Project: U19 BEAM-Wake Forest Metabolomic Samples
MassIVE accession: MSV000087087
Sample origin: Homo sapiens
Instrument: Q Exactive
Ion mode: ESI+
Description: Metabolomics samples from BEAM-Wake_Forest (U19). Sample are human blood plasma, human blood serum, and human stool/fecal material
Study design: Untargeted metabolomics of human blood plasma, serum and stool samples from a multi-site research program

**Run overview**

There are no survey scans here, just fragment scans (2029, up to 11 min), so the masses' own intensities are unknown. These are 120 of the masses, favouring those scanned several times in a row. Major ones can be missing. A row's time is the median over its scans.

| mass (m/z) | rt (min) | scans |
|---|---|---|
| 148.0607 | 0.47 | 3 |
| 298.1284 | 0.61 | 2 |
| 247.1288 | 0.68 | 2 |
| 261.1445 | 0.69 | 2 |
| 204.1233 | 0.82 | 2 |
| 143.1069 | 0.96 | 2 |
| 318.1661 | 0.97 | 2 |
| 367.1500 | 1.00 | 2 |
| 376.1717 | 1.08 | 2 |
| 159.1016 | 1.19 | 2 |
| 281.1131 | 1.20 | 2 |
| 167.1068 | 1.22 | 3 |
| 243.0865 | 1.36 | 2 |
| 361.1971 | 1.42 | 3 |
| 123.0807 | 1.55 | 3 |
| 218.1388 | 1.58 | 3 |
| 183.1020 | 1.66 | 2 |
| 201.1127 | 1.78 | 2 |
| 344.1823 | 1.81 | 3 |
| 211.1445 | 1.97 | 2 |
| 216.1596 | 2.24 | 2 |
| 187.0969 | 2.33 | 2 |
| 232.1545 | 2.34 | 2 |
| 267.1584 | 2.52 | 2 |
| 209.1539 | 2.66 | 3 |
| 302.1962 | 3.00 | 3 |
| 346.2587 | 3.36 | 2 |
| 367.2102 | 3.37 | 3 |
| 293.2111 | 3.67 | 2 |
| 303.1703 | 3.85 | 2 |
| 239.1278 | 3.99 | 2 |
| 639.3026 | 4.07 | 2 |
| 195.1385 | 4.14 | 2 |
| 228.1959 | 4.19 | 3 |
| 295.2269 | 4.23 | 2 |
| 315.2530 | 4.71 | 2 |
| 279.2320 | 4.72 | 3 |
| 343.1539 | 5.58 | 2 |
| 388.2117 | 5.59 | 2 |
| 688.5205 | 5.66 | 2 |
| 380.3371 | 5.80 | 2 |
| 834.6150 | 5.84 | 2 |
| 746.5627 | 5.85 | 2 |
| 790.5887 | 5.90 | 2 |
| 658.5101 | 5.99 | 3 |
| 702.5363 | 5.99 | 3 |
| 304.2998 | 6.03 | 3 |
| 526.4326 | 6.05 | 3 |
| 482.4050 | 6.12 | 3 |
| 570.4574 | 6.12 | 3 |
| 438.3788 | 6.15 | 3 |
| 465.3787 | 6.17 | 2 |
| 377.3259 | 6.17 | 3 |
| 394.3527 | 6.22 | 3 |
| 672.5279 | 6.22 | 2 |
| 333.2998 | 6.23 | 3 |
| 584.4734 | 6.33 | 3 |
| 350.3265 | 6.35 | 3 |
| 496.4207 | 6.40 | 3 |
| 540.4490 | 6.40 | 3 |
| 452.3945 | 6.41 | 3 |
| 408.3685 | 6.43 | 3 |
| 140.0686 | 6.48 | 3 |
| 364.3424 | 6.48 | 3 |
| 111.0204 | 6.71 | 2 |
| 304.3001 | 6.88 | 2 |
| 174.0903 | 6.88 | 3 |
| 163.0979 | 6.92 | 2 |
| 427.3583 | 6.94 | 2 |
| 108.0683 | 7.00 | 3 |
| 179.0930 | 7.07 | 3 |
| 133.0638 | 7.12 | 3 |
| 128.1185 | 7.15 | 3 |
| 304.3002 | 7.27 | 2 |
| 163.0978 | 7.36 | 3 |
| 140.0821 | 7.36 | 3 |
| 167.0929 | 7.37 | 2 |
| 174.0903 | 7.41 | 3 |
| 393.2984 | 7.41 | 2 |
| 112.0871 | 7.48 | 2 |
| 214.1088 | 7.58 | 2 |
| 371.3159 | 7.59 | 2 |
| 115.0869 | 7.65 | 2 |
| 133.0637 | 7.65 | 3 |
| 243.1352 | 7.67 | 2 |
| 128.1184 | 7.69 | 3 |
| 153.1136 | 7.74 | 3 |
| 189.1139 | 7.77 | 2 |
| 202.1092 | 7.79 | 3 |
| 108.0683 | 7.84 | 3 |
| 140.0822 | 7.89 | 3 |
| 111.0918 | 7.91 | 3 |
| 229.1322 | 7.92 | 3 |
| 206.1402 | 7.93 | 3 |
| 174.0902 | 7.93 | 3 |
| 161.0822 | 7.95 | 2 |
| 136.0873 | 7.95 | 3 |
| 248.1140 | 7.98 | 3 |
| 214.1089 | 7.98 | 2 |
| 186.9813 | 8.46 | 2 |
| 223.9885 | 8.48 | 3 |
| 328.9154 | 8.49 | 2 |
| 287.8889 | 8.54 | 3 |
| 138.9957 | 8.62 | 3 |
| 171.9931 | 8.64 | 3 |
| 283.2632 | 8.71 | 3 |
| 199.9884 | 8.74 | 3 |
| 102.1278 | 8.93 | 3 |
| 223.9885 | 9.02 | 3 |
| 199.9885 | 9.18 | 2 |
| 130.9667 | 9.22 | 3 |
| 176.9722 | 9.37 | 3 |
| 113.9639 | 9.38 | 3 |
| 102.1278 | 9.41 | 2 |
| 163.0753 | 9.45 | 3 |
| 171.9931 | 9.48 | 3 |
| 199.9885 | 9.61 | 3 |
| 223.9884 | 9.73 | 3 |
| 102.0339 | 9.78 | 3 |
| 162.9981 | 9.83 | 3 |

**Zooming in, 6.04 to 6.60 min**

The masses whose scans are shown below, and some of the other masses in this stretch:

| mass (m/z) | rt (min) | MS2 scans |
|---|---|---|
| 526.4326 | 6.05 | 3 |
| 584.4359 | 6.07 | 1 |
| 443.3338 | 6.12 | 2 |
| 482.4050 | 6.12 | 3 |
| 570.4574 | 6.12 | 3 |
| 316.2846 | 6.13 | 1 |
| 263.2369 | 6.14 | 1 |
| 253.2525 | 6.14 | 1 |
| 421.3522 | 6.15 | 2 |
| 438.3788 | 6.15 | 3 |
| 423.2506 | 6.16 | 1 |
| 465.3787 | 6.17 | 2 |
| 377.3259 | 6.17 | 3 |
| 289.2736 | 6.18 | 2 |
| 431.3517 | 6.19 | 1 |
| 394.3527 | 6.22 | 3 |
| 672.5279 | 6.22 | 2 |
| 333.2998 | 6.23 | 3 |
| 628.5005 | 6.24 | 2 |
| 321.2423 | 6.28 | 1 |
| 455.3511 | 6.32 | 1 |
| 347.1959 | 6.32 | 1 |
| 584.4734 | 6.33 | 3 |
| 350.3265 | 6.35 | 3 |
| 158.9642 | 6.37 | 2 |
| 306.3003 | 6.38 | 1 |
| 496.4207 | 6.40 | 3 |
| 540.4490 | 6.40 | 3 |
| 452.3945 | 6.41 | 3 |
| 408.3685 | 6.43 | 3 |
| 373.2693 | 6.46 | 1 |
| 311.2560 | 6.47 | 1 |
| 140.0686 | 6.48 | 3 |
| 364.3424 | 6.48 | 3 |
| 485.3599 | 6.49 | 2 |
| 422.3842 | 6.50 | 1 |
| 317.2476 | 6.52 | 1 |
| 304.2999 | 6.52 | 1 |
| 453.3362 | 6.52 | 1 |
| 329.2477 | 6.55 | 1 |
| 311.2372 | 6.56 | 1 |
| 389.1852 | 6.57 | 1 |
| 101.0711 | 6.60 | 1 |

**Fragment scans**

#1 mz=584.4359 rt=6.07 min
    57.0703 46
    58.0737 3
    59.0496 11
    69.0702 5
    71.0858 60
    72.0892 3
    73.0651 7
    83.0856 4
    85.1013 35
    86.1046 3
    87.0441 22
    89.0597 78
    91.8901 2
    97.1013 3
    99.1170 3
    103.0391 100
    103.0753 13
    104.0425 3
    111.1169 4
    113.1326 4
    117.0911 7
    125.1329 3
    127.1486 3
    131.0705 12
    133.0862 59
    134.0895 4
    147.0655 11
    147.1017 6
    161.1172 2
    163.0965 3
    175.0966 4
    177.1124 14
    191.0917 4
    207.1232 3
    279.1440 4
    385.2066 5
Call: Ion C29H62NO10+, likely [M+NH4]+ of C29H58O10; structure open. Class: Carboxylic acids and derivatives.
Structure candidates for C29H58O10 [M+NH4]+, most likely first: CCCCCCCCCCCCCOCCOCCOCCOCCOCCOCCOCCOCC(=O)O, p=0.50; not listed, p=0.50
Annotated peaks: 57.0703 C4H9+; 59.0496 C3H7O+; 69.0702 C5H9+; 71.0858 C5H11+; 73.0651 C4H9O+; 85.1013 C6H13+; 87.0441 C4H7O2+; 89.0597 C4H9O2+; 103.0391 C4H7O3+; 103.0753 C5H11O2+; 111.1169 C8H15+; 113.1326 C8H17+; 117.0911 C6H13O2+; 131.0705 C6H11O3+; 133.0862 C6H13O3+; 147.0655 C6H11O4+; 147.1017 C7H15O3+; 175.0966 C8H15O4+; 177.1124 C8H17O4+; 385.2066 C16H33O10+

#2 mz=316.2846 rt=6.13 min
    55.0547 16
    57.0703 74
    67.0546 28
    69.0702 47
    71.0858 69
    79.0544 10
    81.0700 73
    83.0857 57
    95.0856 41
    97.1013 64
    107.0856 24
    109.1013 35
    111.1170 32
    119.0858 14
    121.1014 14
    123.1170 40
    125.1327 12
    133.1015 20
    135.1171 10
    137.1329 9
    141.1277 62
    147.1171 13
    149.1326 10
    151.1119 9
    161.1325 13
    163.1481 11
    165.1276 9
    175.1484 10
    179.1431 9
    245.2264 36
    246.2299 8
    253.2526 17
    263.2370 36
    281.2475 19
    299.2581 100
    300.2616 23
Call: Ion formula C18H38NO3+; adduct and structure open. Class: Fatty Acyls.
Annotated peaks: 55.0547 C4H7+; 57.0703 C4H9+; 67.0546 C5H7+; 69.0702 C5H9+; 71.0858 C5H11+; 79.0544 C6H7+; 81.0700 C6H9+; 83.0857 C6H11+; 95.0856 C7H11+; 97.1013 C7H13+; 107.0856 C8H11+; 109.1013 C8H13+; 111.1170 C8H15+; 119.0858 C9H11+; 121.1014 C9H13+; 123.1170 C9H15+; 125.1327 C9H17+; 133.1015 C10H13+; 135.1171 C10H15+; 137.1329 C10H17+; 141.1277 C9H17O+; 147.1171 C11H15+; 149.1326 C11H17+; 151.1119 C10H15O+; 161.1325 C12H17+; 163.1481 C12H19+; 165.1276 C11H17O+; 245.2264 C18H29+; 253.2526 C17H33O+; 263.2370 C18H31O+; 281.2475 C18H33O2+; 299.2581 C18H35O3+

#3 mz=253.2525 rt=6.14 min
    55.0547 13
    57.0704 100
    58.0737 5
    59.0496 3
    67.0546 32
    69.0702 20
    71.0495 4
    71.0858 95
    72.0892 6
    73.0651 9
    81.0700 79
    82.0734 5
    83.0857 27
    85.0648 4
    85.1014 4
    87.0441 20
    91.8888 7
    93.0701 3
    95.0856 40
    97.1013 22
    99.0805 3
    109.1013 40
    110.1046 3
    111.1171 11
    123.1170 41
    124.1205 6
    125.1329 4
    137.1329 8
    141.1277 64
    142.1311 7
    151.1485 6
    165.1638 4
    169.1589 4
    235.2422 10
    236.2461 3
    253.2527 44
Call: Ion formula C17H33O+; adduct and structure open. Class: Fatty Acyls.
Annotated peaks: 55.0547 C4H7+; 57.0704 C4H9+; 67.0546 C5H7+; 69.0702 C5H9+; 71.0858 C5H11+; 73.0651 C4H9O+; 81.0700 C6H9+; 83.0857 C6H11+; 95.0856 C7H11+; 97.1013 C7H13+; 109.1013 C8H13+; 111.1171 C8H15+; 123.1170 C9H15+; 137.1329 C10H17+; 141.1277 C9H17O+; 151.1485 C11H19+; 169.1589 C11H21O+; 235.2422 C17H31+; 253.2527 precursor

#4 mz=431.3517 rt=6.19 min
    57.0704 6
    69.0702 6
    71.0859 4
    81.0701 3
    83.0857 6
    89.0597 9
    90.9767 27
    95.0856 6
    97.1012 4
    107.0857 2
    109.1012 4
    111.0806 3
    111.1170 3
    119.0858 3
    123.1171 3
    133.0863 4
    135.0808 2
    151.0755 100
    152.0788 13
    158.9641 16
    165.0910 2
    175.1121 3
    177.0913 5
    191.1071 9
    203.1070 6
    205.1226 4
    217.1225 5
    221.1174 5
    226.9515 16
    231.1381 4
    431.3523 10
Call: Ion C28H47O3+, likely [M+H]+ of C28H46O3; structure open. Class: Prenol lipids.
Annotated peaks: 57.0704 C4H9+; 69.0702 C5H9+; 71.0859 C5H11+; 83.0857 C6H11+; 95.0856 C7H11+; 151.0755 C9H11O2+; 177.0913 C11H13O2+; 191.1071 C12H15O2+; 203.1070 C13H15O2+; 205.1226 C13H17O2+; 217.1225 C14H17O2+; 221.1174 C13H17O3+; 231.1381 C15H19O2+; 431.3523 precursor

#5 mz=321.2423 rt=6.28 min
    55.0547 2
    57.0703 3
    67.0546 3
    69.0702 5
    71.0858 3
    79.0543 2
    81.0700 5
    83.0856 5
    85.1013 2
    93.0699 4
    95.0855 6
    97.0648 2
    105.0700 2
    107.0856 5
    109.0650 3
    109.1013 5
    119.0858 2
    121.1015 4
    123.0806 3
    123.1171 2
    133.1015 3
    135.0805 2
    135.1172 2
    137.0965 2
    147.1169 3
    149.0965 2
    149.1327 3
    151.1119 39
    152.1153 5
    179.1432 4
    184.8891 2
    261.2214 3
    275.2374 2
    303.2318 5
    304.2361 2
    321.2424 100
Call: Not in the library, but it fragments like FA 18:3;O offset by +26.0157 = +C2H2. So [M+H]+ of C20H32O3. Treat the relationship as a lead only.
Annotated peaks: 55.0547 C4H7+; 57.0703 C4H9+; 67.0546 C5H7+; 69.0702 C5H9+; 71.0858 C5H11+; 79.0543 C6H7+; 81.0700 C6H9+; 83.0856 C6H11+; 85.1013 C6H13+; 93.0699 C7H9+; 95.0855 C7H11+; 97.0648 C6H9O+; 105.0700 C8H9+; 107.0856 C8H11+; 109.0650 C7H9O+; 109.1013 C8H13+; 119.0858 C9H11+; 121.1015 C9H13+; 123.0806 C8H11O+; 123.1171 C9H15+; 133.1015 C10H13+; 135.1172 C10H15+; 137.0965 C9H13O+; 147.1169 C11H15+; 149.0965 C10H13O+; 149.1327 C11H17+; 151.1119 C10H15O+; 179.1432 C12H19O+; 303.2318 C20H31O2+; 321.2424 precursor

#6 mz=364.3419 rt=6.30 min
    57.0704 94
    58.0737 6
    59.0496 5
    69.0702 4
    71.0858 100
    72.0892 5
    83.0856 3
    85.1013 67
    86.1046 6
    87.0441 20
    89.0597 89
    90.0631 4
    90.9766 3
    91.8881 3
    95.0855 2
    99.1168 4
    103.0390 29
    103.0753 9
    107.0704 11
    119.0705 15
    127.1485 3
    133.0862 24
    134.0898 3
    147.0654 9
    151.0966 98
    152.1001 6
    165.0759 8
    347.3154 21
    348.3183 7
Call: Ion C20H46NO4+, likely [M+NH4]+ of C20H42O4; structure open. Class: Organooxygen compounds.
Structure candidates for C20H42O4 [M+NH4]+, most likely first: 2-[2-(2-tetradecoxyethoxy)ethoxy]ethanol, CCCCCCCCCCCCCCOCCOCCOCCO, p=0.44; not listed, p=0.56
Annotated peaks: 57.0704 C4H9+; 59.0496 C3H7O+; 71.0858 C5H11+; 85.1013 C6H13+; 87.0441 C4H7O2+; 103.0390 C4H7O3+; 103.0753 C5H11O2+; 107.0704 C4H11O3+; 119.0705 C5H11O3+; 151.0966 C6H15O4+; 347.3154 C20H43O4+

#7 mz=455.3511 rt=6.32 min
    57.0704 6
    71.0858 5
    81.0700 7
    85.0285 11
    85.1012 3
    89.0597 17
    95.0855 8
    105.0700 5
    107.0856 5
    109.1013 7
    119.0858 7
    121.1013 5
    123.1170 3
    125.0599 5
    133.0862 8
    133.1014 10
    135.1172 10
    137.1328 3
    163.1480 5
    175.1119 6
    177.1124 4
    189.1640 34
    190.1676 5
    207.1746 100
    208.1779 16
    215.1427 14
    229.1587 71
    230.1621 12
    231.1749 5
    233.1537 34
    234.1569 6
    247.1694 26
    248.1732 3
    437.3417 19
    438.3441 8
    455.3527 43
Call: Ion formula C30H47O3+; adduct and structure open. Class: Prenol lipids.
Annotated peaks: 57.0704 C4H9+; 71.0858 C5H11+; 81.0700 C6H9+; 85.0285 C4H5O2+; 95.0855 C7H11+; 105.0700 C8H9+; 107.0856 C8H11+; 109.1013 C8H13+; 119.0858 C9H11+; 121.1013 C9H13+; 125.0599 C7H9O2+; 133.1014 C10H13+; 135.1172 C10H15+; 163.1480 C12H19+; 175.1119 C12H15O+; 189.1640 C14H21+; 207.1746 C14H23O+; 215.1427 C15H19O+; 229.1587 C16H21O+; 231.1749 C16H23O+; 233.1537 C15H21O2+; 247.1694 C16H23O2+; 437.3417 C30H45O2+; 455.3527 precursor

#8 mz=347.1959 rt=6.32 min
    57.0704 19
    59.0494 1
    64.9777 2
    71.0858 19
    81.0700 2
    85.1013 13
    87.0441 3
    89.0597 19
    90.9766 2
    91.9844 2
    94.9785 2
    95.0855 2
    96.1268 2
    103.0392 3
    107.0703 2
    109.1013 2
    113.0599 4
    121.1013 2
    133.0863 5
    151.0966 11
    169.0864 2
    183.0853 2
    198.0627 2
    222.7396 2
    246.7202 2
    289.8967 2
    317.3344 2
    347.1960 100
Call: Fragments with one fitting formula: 169.0864 C9H13O3+, 151.0966 C6H15O4+, 133.0863 C6H13O3+, 121.1013 C9H13+, 113.0599 C6H9O2+, 109.1013 C8H13+, 107.0703 C4H11O3+, 103.0392 C4H7O3+, 95.0855 C7H11+, 89.0597 C4H9O2+, 87.0441 C4H7O2+, 85.1013 C6H13+, 81.0700 C6H9+, 71.0858 C5H11+, 59.0494 C3H7O+, 57.0704 C4H9+. Often a marker: 133.0863 (polyethylene glycol unit), 89.0597 (polyethylene glycol unit); isomers are possible. Ranked ion formulas (unconfirmed): C19H27N2O4+, score 0.17.

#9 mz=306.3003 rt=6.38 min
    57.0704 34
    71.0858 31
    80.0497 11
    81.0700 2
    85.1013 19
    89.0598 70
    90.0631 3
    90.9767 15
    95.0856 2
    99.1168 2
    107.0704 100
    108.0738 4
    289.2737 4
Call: Ion C17H40NO3+, likely [M+NH4]+ of C17H36O3; structure open. Class: Organooxygen compounds.
Structure candidates for C17H36O3 [M+NH4]+, most likely first: 2-(2-tridecoxyethoxy)ethanol, CCCCCCCCCCCCCOCCOCCO, p=0.16; not listed, p=0.84
Annotated peaks: 57.0704 C4H9+; 71.0858 C5H11+; 85.1013 C6H13+; 107.0704 C4H11O3+

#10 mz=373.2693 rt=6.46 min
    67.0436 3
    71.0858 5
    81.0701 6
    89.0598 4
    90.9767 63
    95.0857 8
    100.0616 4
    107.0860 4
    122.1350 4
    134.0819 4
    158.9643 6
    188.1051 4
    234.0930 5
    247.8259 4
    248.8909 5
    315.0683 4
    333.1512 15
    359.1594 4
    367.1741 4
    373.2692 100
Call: Fragments with one fitting formula: 134.0819 C5H12NO3+, 107.0860 C8H11+, 95.0857 C7H11+, 89.0598 C4H9O2+, 81.0701 C6H9+, 71.0858 C5H11+.

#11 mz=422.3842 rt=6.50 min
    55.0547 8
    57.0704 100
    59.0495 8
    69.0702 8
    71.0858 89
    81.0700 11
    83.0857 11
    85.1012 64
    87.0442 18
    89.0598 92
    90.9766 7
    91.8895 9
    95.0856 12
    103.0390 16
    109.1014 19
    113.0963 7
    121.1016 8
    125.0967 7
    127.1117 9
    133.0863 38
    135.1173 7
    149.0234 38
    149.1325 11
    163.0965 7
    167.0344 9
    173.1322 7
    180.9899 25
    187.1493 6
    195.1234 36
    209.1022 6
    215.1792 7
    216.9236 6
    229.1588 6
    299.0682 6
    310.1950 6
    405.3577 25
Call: Ion C23H52NO5+, likely [M+NH4]+ of C23H48O5; structure open.
Annotated peaks: 55.0547 C4H7+; 57.0704 C4H9+; 59.0495 C3H7O+; 69.0702 C5H9+; 71.0858 C5H11+; 81.0700 C6H9+; 83.0857 C6H11+; 85.1012 C6H13+; 87.0442 C4H7O2+; 95.0856 C7H11+; 103.0390 C4H7O3+; 109.1014 C8H13+; 113.0963 C7H13O+; 121.1016 C9H13+; 125.0967 C8H13O+; 127.1117 C8H15O+; 135.1173 C10H15+; 149.1325 C11H17+; 163.0965 C7H15O4+; 173.1322 C13H17+; 187.1493 C14H19+; 195.1234 C8H19O5+; 215.1792 C16H23+; 405.3577 C23H49O5+

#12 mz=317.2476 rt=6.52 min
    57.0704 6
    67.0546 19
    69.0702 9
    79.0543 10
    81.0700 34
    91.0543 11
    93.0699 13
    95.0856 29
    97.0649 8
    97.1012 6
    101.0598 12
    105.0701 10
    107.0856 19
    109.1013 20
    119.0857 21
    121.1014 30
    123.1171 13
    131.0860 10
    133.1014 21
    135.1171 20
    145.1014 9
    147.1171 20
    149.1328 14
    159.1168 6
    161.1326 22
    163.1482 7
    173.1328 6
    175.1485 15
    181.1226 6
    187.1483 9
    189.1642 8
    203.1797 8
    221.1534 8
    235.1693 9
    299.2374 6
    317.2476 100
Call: Level 3: related to FA 22:5, with -CH2 (-14.0157 Da). Likely C21H32O2, observed as [M+H]+. Reads as one CH2 fewer (demethylated form or lower homolog). The scaffold is a hypothesis.
Annotated peaks: 67.0546 C5H7+; 69.0702 C5H9+; 79.0543 C6H7+; 81.0700 C6H9+; 91.0543 C7H7+; 93.0699 C7H9+; 95.0856 C7H11+; 97.1012 C7H13+; 105.0701 C8H9+; 107.0856 C8H11+; 109.1013 C8H13+; 119.0857 C9H11+; 121.1014 C9H13+; 123.1171 C9H15+; 131.0860 C10H11+; 133.1014 C10H13+; 135.1171 C10H15+; 145.1014 C11H13+; 147.1171 C11H15+; 149.1328 C11H17+; 159.1168 C12H15+; 161.1326 C12H17+; 163.1482 C12H19+; 173.1328 C13H17+; 175.1485 C13H19+; 181.1226 C11H17O2+; 187.1483 C14H19+; 189.1642 C14H21+; 203.1797 C15H23+; 221.1534 C14H21O2+; 235.1693 C15H23O2+; 299.2374 C21H31O+; 317.2476 precursor

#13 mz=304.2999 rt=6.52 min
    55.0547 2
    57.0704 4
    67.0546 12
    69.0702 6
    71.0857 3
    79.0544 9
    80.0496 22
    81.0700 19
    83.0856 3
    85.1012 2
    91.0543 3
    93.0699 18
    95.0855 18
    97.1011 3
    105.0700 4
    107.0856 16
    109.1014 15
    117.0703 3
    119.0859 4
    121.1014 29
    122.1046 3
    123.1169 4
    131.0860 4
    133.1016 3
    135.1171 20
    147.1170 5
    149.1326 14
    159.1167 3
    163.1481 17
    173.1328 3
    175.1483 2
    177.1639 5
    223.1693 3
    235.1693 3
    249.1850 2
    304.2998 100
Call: Ion formula C21H38N+; adduct and structure open.
Annotated peaks: 55.0547 C4H7+; 57.0704 C4H9+; 67.0546 C5H7+; 69.0702 C5H9+; 71.0857 C5H11+; 79.0544 C6H7+; 80.0496 C5H6N+; 81.0700 C6H9+; 83.0856 C6H11+; 85.1012 C6H13+; 91.0543 C7H7+; 93.0699 C7H9+; 95.0855 C7H11+; 97.1011 C7H13+; 105.0700 C8H9+; 107.0856 C8H11+; 109.1014 C8H13+; 117.0703 C9H9+; 119.0859 C9H11+; 121.1014 C9H13+; 123.1169 C9H15+; 131.0860 C10H11+; 133.1016 C10H13+; 135.1171 C10H15+; 147.1170 C11H15+; 149.1326 C11H17+; 159.1167 C12H15+; 163.1481 C12H19+; 175.1483 C13H19+; 177.1639 C13H21+; 304.2998 precursor

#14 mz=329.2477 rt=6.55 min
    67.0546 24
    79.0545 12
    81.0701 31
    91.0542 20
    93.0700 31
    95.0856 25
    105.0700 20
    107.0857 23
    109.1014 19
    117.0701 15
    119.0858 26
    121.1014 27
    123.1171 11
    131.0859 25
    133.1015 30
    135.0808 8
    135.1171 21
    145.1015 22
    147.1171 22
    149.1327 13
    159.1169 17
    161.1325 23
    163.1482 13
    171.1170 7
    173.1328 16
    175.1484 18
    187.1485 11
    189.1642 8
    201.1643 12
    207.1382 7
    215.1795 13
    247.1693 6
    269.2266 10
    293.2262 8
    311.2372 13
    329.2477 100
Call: Ion formula C22H33O2+; adduct and structure open. Class: Fatty Acyls.
Annotated peaks: 67.0546 C5H7+; 79.0545 C6H7+; 81.0701 C6H9+; 91.0542 C7H7+; 93.0700 C7H9+; 95.0856 C7H11+; 105.0700 C8H9+; 107.0857 C8H11+; 109.1014 C8H13+; 117.0701 C9H9+; 119.0858 C9H11+; 121.1014 C9H13+; 123.1171 C9H15+; 131.0859 C10H11+; 133.1015 C10H13+; 135.0808 C9H11O+; 135.1171 C10H15+; 145.1015 C11H13+; 147.1171 C11H15+; 149.1327 C11H17+; 159.1169 C12H15+; 161.1325 C12H17+; 163.1482 C12H19+; 171.1170 C13H15+; 173.1328 C13H17+; 175.1484 C13H19+; 187.1485 C14H19+; 189.1642 C14H21+; 201.1643 C15H21+; 207.1382 C13H19O2+; 215.1795 C16H23+; 247.1693 C16H23O2+; 269.2266 C20H29+; 293.2262 C22H29+; 311.2372 C22H31O+; 329.2477 precursor

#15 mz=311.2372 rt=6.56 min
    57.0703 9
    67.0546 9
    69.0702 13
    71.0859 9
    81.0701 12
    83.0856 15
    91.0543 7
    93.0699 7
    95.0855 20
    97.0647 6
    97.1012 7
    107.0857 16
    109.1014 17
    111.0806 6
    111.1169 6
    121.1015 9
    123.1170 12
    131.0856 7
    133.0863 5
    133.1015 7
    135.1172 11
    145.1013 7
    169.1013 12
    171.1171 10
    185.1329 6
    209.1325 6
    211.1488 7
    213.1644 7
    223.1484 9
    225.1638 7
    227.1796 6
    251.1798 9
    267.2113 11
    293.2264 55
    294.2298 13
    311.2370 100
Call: Ion formula C22H31O+; adduct and structure open.
Annotated peaks: 57.0703 C4H9+; 67.0546 C5H7+; 69.0702 C5H9+; 71.0859 C5H11+; 81.0701 C6H9+; 83.0856 C6H11+; 91.0543 C7H7+; 93.0699 C7H9+; 95.0855 C7H11+; 97.0647 C6H9O+; 97.1012 C7H13+; 107.0857 C8H11+; 109.1014 C8H13+; 111.0806 C7H11O+; 111.1169 C8H15+; 121.1015 C9H13+; 123.1170 C9H15+; 131.0856 C10H11+; 133.1015 C10H13+; 135.1172 C10H15+; 145.1013 C11H13+; 169.1013 C13H13+; 171.1171 C13H15+; 185.1329 C14H17+; 209.1325 C16H17+; 211.1488 C16H19+; 213.1644 C16H21+; 223.1484 C17H19+; 225.1638 C17H21+; 227.1796 C17H23+; 251.1798 C19H23+; 267.2113 C20H27+; 293.2264 C22H29+; 311.2370 precursor

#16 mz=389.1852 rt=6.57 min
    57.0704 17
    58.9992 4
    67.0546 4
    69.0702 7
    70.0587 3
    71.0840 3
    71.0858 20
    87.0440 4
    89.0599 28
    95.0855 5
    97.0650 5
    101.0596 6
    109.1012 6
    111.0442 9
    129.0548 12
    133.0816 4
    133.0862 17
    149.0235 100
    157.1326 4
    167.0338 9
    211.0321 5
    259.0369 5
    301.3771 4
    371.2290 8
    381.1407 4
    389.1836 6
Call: Fragments with one fitting formula: 133.0862 C6H13O3+, 129.0548 C6H9O3+, 111.0442 C6H7O2+, 109.1012 C8H13+, 101.0596 C5H9O2+, 95.0855 C7H11+, 89.0599 C4H9O2+, 71.0858 C5H11+, 69.0702 C5H9+, 57.0704 C4H9+. Often a marker: 133.0862 (polyethylene glycol unit), 89.0599 (polyethylene glycol unit); isomers are possible. Ranked ion formulas (unconfirmed): C16H29N4O5S+, score 0.24.

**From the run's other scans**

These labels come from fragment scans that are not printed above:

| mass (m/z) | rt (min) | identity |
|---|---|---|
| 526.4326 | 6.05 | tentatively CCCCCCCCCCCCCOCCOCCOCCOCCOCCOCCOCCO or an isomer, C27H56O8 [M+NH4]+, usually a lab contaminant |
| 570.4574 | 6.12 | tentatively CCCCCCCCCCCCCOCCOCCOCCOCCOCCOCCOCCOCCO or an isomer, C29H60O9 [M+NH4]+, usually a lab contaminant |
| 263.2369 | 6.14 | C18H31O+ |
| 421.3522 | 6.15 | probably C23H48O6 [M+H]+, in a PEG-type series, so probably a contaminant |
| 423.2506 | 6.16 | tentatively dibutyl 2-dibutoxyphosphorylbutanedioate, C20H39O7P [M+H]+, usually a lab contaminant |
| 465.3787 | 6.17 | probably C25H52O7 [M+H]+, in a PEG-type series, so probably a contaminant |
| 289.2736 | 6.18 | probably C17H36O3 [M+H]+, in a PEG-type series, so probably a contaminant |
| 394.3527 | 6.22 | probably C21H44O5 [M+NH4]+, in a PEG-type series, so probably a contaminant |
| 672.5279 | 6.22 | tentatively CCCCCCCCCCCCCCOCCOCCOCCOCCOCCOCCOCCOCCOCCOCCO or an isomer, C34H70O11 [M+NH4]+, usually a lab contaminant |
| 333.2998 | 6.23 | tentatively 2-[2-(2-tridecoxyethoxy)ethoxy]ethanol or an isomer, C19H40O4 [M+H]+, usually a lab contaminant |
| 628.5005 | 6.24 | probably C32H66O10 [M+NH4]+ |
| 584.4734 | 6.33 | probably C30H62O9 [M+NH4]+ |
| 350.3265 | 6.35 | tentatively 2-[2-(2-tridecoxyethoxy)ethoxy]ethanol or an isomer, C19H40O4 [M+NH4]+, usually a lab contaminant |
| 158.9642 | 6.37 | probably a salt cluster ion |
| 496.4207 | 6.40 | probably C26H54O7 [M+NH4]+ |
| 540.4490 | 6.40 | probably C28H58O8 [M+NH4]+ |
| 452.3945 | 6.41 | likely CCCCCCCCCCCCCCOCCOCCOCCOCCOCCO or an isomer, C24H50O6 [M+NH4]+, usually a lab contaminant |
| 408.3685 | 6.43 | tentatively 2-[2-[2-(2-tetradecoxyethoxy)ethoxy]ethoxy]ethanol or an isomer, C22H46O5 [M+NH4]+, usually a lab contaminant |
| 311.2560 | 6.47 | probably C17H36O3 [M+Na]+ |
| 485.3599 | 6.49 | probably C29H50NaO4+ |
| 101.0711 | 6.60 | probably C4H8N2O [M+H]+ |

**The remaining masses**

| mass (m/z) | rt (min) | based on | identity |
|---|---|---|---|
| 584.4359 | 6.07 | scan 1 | probably C29H58O10 [M+NH4]+, in a PEG-type series, so probably a contaminant |
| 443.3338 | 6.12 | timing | probably [M+Na]+ of the molecule that gives 421.3522 (C23H48O6), in a PEG-type series, so probably a contaminant |
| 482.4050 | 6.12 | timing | probably [M+NH4]+ of the molecule that gives 465.3787 (C25H52O7), in a PEG-type series, so probably a contaminant |
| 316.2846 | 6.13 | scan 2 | C18H38NO3+ |
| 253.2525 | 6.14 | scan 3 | C17H33O+ |
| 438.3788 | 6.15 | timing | probably [M+NH4]+ of the molecule that gives 421.3522 (C23H48O6), in a PEG-type series, so probably a contaminant |
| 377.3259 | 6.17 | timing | probably [M+H]+ of the molecule that gives 394.3527 (C21H44O5), in a PEG-type series, so probably a contaminant |
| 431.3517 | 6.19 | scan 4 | probably C28H46O3 [M+H]+ |
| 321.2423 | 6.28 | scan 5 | probably C20H32O3 [M+H]+ |
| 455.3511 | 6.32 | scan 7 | C30H47O3+ |
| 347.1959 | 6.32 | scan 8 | unknown |
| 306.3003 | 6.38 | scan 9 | probably C17H36O3 [M+NH4]+, in a PEG-type series, so probably a contaminant |
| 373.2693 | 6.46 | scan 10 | unknown |
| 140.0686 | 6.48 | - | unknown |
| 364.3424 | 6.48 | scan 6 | probably C20H42O4 [M+NH4]+ |
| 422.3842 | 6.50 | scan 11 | probably C23H48O5 [M+NH4]+ |
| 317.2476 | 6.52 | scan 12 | probably C21H32O2 [M+H]+ |
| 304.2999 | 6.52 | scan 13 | C21H38N+ |
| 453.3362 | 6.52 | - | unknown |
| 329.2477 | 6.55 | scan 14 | C22H33O2+ |
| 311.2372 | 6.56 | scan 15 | C22H31O+ |
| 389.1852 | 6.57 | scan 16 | unknown |

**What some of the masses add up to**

- At 6.15 min, 3 masses probably come from one molecule, C23H48O6, in a PEG-type series, so probably a contaminant: 421.3522 [M+H]+, 443.3338 [M+Na]+ and 438.3788 [M+NH4]+.
- At 6.17 min, 2 masses probably come from one molecule, C25H52O7, in a PEG-type series, so probably a contaminant: 465.3787 [M+H]+ and 482.4050 [M+NH4]+.
- At 6.22 min, 2 masses probably come from one molecule, C21H44O5, in a PEG-type series, so probably a contaminant: 394.3527 [M+NH4]+ and 377.3259 [M+H]+.